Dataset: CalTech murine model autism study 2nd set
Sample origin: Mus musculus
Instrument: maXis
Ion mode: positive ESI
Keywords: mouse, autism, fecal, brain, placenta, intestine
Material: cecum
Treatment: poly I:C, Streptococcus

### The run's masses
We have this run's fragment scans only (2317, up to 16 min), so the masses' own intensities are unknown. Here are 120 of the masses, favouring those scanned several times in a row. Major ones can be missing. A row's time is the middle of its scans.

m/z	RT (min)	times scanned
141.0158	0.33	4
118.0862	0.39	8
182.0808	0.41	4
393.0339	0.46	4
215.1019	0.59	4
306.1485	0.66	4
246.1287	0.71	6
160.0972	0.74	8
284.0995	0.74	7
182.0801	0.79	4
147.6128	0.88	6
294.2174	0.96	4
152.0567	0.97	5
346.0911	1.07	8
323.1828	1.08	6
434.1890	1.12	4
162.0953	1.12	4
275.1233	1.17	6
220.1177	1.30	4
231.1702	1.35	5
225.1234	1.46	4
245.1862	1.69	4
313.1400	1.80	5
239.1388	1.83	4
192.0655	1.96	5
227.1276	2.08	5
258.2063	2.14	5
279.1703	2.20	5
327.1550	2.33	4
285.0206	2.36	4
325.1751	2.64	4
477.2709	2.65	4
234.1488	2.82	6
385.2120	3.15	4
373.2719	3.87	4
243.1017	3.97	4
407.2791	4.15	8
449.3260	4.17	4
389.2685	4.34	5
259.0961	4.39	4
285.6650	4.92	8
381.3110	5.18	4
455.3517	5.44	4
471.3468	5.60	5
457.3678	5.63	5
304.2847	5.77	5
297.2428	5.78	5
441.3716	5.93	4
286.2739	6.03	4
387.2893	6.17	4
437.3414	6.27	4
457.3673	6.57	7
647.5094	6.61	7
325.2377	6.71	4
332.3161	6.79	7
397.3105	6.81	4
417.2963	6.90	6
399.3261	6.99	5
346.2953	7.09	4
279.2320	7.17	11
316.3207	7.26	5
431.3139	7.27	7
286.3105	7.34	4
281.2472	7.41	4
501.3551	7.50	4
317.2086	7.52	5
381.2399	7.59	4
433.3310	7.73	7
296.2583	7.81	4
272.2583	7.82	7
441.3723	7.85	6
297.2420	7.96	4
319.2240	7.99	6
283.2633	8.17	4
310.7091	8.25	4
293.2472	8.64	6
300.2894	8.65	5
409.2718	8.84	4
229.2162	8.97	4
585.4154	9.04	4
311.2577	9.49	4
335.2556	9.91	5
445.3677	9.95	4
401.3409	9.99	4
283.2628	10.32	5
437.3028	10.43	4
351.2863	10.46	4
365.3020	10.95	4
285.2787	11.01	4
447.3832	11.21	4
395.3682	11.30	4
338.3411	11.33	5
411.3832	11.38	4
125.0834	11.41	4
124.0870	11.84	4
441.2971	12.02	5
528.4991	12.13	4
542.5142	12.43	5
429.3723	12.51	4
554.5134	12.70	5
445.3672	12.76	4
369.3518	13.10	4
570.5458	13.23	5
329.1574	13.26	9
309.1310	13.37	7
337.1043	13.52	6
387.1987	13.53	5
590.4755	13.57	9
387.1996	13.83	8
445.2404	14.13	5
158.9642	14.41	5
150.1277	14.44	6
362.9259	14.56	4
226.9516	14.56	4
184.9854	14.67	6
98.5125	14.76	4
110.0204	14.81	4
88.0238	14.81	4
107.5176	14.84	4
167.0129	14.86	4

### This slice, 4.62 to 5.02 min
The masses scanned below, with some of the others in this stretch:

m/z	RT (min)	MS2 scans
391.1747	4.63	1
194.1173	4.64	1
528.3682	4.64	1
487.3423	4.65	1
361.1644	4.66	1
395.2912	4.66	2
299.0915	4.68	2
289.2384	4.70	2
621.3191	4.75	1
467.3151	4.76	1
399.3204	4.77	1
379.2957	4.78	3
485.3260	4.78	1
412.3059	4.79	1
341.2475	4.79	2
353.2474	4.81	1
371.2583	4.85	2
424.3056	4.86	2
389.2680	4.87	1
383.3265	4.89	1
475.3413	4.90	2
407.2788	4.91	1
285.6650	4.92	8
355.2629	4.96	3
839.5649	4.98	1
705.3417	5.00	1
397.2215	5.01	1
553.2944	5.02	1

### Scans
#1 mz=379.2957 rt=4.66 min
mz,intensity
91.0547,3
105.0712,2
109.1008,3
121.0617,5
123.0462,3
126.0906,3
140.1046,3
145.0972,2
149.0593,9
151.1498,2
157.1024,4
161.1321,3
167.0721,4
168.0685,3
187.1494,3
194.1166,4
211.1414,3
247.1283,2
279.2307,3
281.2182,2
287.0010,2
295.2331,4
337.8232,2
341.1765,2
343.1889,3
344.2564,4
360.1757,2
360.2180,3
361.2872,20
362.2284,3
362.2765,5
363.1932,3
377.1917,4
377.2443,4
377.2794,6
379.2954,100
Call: Ion formula probably C22H39N2O3+.

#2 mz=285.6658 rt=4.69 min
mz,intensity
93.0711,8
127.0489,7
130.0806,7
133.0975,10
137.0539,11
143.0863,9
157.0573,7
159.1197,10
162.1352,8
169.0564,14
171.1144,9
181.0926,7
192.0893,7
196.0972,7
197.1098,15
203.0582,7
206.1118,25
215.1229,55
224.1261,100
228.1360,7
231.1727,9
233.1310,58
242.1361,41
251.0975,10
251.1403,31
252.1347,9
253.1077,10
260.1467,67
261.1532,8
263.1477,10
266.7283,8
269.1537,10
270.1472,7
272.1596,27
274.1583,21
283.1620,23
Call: No confident match or formula.

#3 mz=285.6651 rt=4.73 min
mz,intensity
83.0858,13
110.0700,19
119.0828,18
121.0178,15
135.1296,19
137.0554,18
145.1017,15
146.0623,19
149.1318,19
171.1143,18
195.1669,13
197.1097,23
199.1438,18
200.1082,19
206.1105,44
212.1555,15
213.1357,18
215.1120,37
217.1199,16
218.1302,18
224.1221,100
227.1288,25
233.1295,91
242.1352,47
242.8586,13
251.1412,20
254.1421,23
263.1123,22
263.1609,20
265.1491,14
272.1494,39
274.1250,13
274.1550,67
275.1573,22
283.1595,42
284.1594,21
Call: By mass alone: 83.0858 C6H11+.

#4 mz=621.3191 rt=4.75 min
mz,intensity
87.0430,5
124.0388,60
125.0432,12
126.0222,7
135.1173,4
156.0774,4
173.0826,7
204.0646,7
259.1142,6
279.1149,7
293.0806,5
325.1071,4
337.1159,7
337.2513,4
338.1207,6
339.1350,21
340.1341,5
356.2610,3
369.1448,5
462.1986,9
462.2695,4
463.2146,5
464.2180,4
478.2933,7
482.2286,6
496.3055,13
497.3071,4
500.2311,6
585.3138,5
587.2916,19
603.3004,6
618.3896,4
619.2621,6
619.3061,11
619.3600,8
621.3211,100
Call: By mass alone: 135.1173 C10H15+, 87.0430 C4H7O2+.

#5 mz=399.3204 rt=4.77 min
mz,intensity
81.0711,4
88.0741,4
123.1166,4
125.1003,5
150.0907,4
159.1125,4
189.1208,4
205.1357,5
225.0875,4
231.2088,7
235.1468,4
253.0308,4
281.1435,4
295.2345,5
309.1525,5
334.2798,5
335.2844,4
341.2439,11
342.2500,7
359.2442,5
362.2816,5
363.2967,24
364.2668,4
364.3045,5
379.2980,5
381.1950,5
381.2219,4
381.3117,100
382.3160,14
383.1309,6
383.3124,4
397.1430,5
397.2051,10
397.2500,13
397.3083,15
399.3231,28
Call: Ion formula probably C22H43N2O4+. This scan alone may not settle the call.
Fragment ions: 123.1166 = C9H15+; 150.0907 = C9H12NO+; 159.1125 = C7H15N2O2+; 341.2439 = C18H33N2O4+; 381.3117 = C22H41N2O3+; 399.3231 = precursor

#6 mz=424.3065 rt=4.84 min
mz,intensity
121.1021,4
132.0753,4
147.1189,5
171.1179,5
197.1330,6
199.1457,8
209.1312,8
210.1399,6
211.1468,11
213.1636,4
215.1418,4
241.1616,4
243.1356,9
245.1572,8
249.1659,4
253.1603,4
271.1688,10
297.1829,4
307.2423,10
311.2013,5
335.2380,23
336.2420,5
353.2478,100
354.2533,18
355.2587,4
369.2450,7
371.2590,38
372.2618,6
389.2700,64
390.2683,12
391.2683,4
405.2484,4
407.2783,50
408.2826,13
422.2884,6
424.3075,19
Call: Likely 3-alpha-7-beta-12-keto, CC(CCC(=O)O)C1CCC2C3C(O)CC4CC(O)CCC4(C)C3CC(=O)C12C or a close isomer (C24H38O5, [M+NH4]+).
Fragment ions: 121.1021 = C9H13+; 171.1179 = C13H15+; 197.1330 = C15H17+; 209.1312 = C16H17+; 211.1468 = C16H19+; 213.1636 = C16H21+; 307.2423 = C23H31+; 311.2013 = C21H27O2+; 335.2380 = C24H31O+; 353.2478 = C24H33O2+; 371.2590 = C24H35O3+; 389.2700 = C24H37O4+; 407.2783 = C24H39O5+; 424.3075 = precursor
Candidates for C24H38O5 [M+NH4]+, with the chance of each: 3-alpha-7-beta-12-keto, CC(CCC(=O)O)C1CCC2C3C(O)CC4CC(O)CCC4(C)C3CC(=O)C12C (0.48); 3alpha,12beta-Dihydroxy-11-oxo-5beta-cholan-24-oic Acid, CC(CCC(=O)O)C1CCC2C3CCC4CC(O)CCC4(C)C3C(=O)C(O)C12C (0.03); other (0.49)

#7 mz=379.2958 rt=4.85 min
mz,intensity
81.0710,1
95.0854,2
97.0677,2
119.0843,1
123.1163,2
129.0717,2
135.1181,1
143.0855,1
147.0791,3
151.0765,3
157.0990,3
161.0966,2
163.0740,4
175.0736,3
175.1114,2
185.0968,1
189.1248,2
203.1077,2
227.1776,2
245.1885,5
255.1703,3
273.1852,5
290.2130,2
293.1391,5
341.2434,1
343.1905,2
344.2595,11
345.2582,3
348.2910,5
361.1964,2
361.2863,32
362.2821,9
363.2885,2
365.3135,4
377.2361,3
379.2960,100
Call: Likely formula C22H38N2O3 ([M+H]+, ion C22H39N2O3+).
Fragment ions: 81.0710 = C6H9+; 95.0854 = C7H11+; 119.0843 = C9H11+; 123.1163 = C9H15+; 143.0855 = C11H11+; 151.0765 = C9H11O2+; 161.0966 = C11H13O+; 175.1114 = C12H15O+; 185.0968 = C13H13O+; 189.1248 = C8H17N2O3+; 203.1077 = C13H15O2+; 245.1885 = C17H25O+; 255.1703 = C13H23N2O3+; 290.2130 = C18H28NO2+; 344.2595 = C22H34NO2+; 361.2863 = C22H37N2O2+; 379.2960 = precursor

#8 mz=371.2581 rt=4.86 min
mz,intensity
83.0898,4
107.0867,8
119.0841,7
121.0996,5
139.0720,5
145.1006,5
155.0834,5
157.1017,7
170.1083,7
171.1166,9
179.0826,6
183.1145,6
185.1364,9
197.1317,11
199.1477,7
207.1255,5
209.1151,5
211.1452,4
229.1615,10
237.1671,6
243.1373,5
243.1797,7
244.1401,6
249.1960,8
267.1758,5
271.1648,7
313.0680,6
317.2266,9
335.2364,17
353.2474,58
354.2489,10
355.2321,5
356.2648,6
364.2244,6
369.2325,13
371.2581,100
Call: Elutes with scan 6, and together they fit one molecule, C24H38O5, as [M+NH4]+ there and [M+H-2H2O]+ here. So this ion is probably C24H35O3+.
Fragment ions: 107.0867 = C8H11+; 145.1006 = C11H13+; 157.1017 = C12H13+; 170.1083 = C13H14+•; 171.1166 = C13H15+; 197.1317 = C15H17+; 199.1477 = C15H19+; 243.1373 = C16H19O2+; 267.1758 = C19H23O+; 317.2266 = C24H29+; 335.2364 = C24H31O+; 353.2474 = C24H33O2+; 371.2581 = precursor

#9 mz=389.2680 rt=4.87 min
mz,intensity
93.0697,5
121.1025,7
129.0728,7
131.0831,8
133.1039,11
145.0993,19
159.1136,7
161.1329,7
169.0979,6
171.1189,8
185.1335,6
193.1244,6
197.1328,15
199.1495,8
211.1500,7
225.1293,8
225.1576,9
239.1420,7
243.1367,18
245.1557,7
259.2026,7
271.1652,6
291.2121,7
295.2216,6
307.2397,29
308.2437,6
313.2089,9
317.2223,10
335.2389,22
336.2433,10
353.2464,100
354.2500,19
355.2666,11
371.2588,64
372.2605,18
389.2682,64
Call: Elutes with scan 6, and the two masses fit one molecule, C24H38O5, as [M+NH4]+ there and [M+H-H2O]+ here. So this ion is probably C24H37O4+.
Fragment ions: 93.0697 = C7H9+; 161.1329 = C12H17+; 185.1335 = C14H17+; 197.1328 = C15H17+; 199.1495 = C15H19+; 243.1367 = C16H19O2+; 291.2121 = C22H27+; 307.2397 = C23H31+; 335.2389 = C24H31O+; 353.2464 = C24H33O2+; 371.2588 = C24H35O3+; 389.2682 = precursor
Candidates for C24H36O4 [M+H]+, with the chance of each: 3,12-Diketocholanic acid, CC(CCC(=O)O)C1CCC2C3CCC4CC(=O)CCC4(C)C3CC(=O)C12C (0.24); other (0.76)

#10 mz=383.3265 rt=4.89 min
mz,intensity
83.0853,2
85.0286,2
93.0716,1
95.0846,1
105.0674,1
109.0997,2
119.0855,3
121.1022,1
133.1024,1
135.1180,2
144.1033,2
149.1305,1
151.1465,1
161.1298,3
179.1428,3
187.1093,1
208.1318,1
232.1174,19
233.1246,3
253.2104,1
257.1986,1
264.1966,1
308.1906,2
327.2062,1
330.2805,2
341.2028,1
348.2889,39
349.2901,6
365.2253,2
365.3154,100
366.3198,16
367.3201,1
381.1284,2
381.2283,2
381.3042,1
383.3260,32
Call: Likely formula C22H42N2O3 ([M+H]+, ion C22H43N2O3+).
Fragment ions: 348.2889 = C22H38NO2+; 365.3154 = C22H41N2O2+; 383.3260 = precursor

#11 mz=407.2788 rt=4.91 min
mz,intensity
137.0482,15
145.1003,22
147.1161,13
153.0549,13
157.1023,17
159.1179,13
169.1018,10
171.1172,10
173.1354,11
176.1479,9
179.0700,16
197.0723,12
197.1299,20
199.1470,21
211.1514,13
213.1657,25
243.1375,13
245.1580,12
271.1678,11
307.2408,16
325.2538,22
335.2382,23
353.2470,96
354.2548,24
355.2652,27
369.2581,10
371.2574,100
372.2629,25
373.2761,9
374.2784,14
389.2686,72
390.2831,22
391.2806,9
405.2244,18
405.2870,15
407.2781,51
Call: Elutes with scan 6, and the two masses fit one molecule, C24H38O5, as [M+NH4]+ there and [M+H]+ here. The ion is then C24H39O5+.
Fragment ions: 145.1003 = C11H13+; 147.1161 = C11H15+; 153.0549 = C8H9O3+; 157.1023 = C12H13+; 159.1179 = C12H15+; 169.1018 = C13H13+; 171.1172 = C13H15+; 179.0700 = C10H11O3+; 199.1470 = C15H19+; 307.2408 = C23H31+; 325.2538 = C23H33O+; 335.2382 = C24H31O+; 353.2470 = C24H33O2+; 354.2548 = C24H34O2+•; 371.2574 = C24H35O3+; 389.2686 = C24H37O4+; 407.2781 = precursor

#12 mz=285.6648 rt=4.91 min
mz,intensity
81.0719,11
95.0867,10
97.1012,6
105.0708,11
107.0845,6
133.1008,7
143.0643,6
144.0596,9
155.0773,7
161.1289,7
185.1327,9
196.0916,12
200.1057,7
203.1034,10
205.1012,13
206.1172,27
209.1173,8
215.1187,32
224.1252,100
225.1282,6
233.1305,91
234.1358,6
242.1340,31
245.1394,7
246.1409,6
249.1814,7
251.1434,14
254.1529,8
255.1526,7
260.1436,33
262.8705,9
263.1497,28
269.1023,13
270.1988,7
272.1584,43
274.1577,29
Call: Unassigned.

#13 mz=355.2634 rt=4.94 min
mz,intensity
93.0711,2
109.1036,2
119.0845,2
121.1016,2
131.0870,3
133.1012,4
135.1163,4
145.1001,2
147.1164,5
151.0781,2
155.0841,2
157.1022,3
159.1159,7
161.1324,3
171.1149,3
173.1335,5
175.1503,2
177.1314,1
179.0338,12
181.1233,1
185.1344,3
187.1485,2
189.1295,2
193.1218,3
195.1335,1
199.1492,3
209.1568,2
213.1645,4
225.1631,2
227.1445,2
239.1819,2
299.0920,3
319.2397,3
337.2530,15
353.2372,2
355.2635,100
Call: Likely formula C24H38O4 ([M+H-2H2O]+, ion C24H35O2+).
Fragment ions: 93.0711 = C7H9+; 119.0845 = C9H11+; 121.1016 = C9H13+; 133.1012 = C10H13+; 135.1163 = C10H15+; 145.1001 = C11H13+; 147.1164 = C11H15+; 157.1022 = C12H13+; 159.1159 = C12H15+; 161.1324 = C12H17+; 173.1335 = C13H17+; 181.1233 = C11H17O2+; 187.1485 = C14H19+; 193.1218 = C12H17O2+; 199.1492 = C15H19+; 213.1645 = C16H21+; 225.1631 = C17H21+; 227.1445 = C16H19O+; 319.2397 = C24H31+; 337.2530 = C24H33O+; 355.2635 = precursor
Candidates for C24H38O4 [M+H-2H2O]+, with the chance of each: CC(CCC(=O)O)C1CCC2C3CC(=O)C4CC(O)CCC4(C)C3CCC12C (0.11); 7alpha-hydroxy-3-oxo-5beta-cholan-24-oate, CC(CCC(=O)O)C1CCC2C3C(O)CC4CC(=O)CCC4(C)C3CCC12C (0.08); other (0.81)

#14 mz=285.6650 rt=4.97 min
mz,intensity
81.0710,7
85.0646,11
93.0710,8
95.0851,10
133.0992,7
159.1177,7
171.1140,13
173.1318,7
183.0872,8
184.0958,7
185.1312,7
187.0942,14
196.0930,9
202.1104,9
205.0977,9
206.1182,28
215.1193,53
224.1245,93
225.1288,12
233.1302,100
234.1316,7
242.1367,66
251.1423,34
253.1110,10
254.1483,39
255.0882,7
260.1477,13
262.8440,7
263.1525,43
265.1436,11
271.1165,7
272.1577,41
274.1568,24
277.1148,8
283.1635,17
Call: By mass alone: 81.0710 C6H9+.

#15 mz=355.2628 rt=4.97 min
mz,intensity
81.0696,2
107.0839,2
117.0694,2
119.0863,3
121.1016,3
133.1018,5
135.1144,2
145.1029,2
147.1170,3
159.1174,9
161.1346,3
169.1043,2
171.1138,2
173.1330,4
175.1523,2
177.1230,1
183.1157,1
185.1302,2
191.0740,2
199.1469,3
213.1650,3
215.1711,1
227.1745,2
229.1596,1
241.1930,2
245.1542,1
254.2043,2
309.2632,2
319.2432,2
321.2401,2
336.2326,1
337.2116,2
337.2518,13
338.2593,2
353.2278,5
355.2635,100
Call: The ion is C24H35O2+.
Fragment ions: 81.0696 = C6H9+; 117.0694 = C9H9+; 119.0863 = C9H11+; 121.1016 = C9H13+; 133.1018 = C10H13+; 147.1170 = C11H15+; 159.1174 = C12H15+; 173.1330 = C13H17+; 183.1157 = C14H15+; 199.1469 = C15H19+; 213.1650 = C16H21+; 229.1596 = C16H21O+; 245.1542 = C16H21O2+; 254.2043 = C19H26+•; 319.2432 = C24H31+; 337.2518 = C24H33O+; 338.2593 = C24H34O+•; 355.2635 = precursor
Candidates for C24H38O4 [M+H-2H2O]+, with the chance of each: CC(CCC(=O)O)C1CCC2C3CC(=O)C4CC(O)CCC4(C)C3CCC12C (0.06); 7alpha-hydroxy-3-oxo-5beta-cholan-24-oate, CC(CCC(=O)O)C1CCC2C3C(O)CC4CC(=O)CCC4(C)C3CCC12C (0.05); other (0.89)

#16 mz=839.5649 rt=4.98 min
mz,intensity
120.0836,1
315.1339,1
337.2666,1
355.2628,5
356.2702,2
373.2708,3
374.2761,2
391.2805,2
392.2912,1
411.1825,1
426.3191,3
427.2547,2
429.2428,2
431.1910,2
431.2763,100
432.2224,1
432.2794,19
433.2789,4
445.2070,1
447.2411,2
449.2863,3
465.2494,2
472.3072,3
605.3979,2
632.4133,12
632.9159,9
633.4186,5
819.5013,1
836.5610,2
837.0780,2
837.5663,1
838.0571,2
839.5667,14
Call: The ion is C48H80NaO10+.

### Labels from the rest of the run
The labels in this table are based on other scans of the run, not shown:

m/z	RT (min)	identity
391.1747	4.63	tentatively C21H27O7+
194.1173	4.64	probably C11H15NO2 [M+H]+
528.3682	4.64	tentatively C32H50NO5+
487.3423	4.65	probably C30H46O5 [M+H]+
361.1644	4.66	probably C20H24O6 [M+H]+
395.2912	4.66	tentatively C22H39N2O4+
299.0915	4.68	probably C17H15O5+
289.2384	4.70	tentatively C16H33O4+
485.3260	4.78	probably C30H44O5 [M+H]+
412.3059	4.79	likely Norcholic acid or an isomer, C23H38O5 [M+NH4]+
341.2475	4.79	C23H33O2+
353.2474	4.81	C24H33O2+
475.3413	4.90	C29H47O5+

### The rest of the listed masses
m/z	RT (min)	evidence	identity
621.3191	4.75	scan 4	not assigned
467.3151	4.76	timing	probably [M+H-H2O]+ of the molecule that gives 485.3260 (C30H44O5)
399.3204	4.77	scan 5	tentatively C22H43N2O4+
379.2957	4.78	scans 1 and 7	probably C22H38N2O3 [M+H]+
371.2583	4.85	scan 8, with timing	probably [M+H-2H2O]+ of the molecule that gives 424.3056 (likely 3-alpha-7-beta-12-keto or an isomer)
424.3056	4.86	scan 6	likely 3-alpha-7-beta-12-keto or an isomer, C24H38O5 [M+NH4]+
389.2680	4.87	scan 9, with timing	probably [M+H-H2O]+ of the molecule that gives 424.3056 (likely 3-alpha-7-beta-12-keto or an isomer)
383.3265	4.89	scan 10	probably C22H42N2O3 [M+H]+
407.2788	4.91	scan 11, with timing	probably [M+H]+ of the molecule that gives 424.3056 (likely 3-alpha-7-beta-12-keto or an isomer)
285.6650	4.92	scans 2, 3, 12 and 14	not assigned
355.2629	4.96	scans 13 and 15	probably C24H38O4 [M+H-2H2O]+
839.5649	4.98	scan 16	C48H80NaO10+
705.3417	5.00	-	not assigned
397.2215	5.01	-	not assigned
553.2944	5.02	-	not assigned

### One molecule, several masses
- At 4.78 min, 2 masses probably come from one molecule, C30H44O5: 485.3260 [M+H]+ and 467.3151 [M+H-H2O]+.
- At 4.86 min, 4 masses probably come from one molecule, likely 3-alpha-7-beta-12-keto or an isomer (C24H38O5): 424.3056 [M+NH4]+, 407.2788 [M+H]+, 389.2680 [M+H-H2O]+ and 371.2583 [M+H-2H2O]+.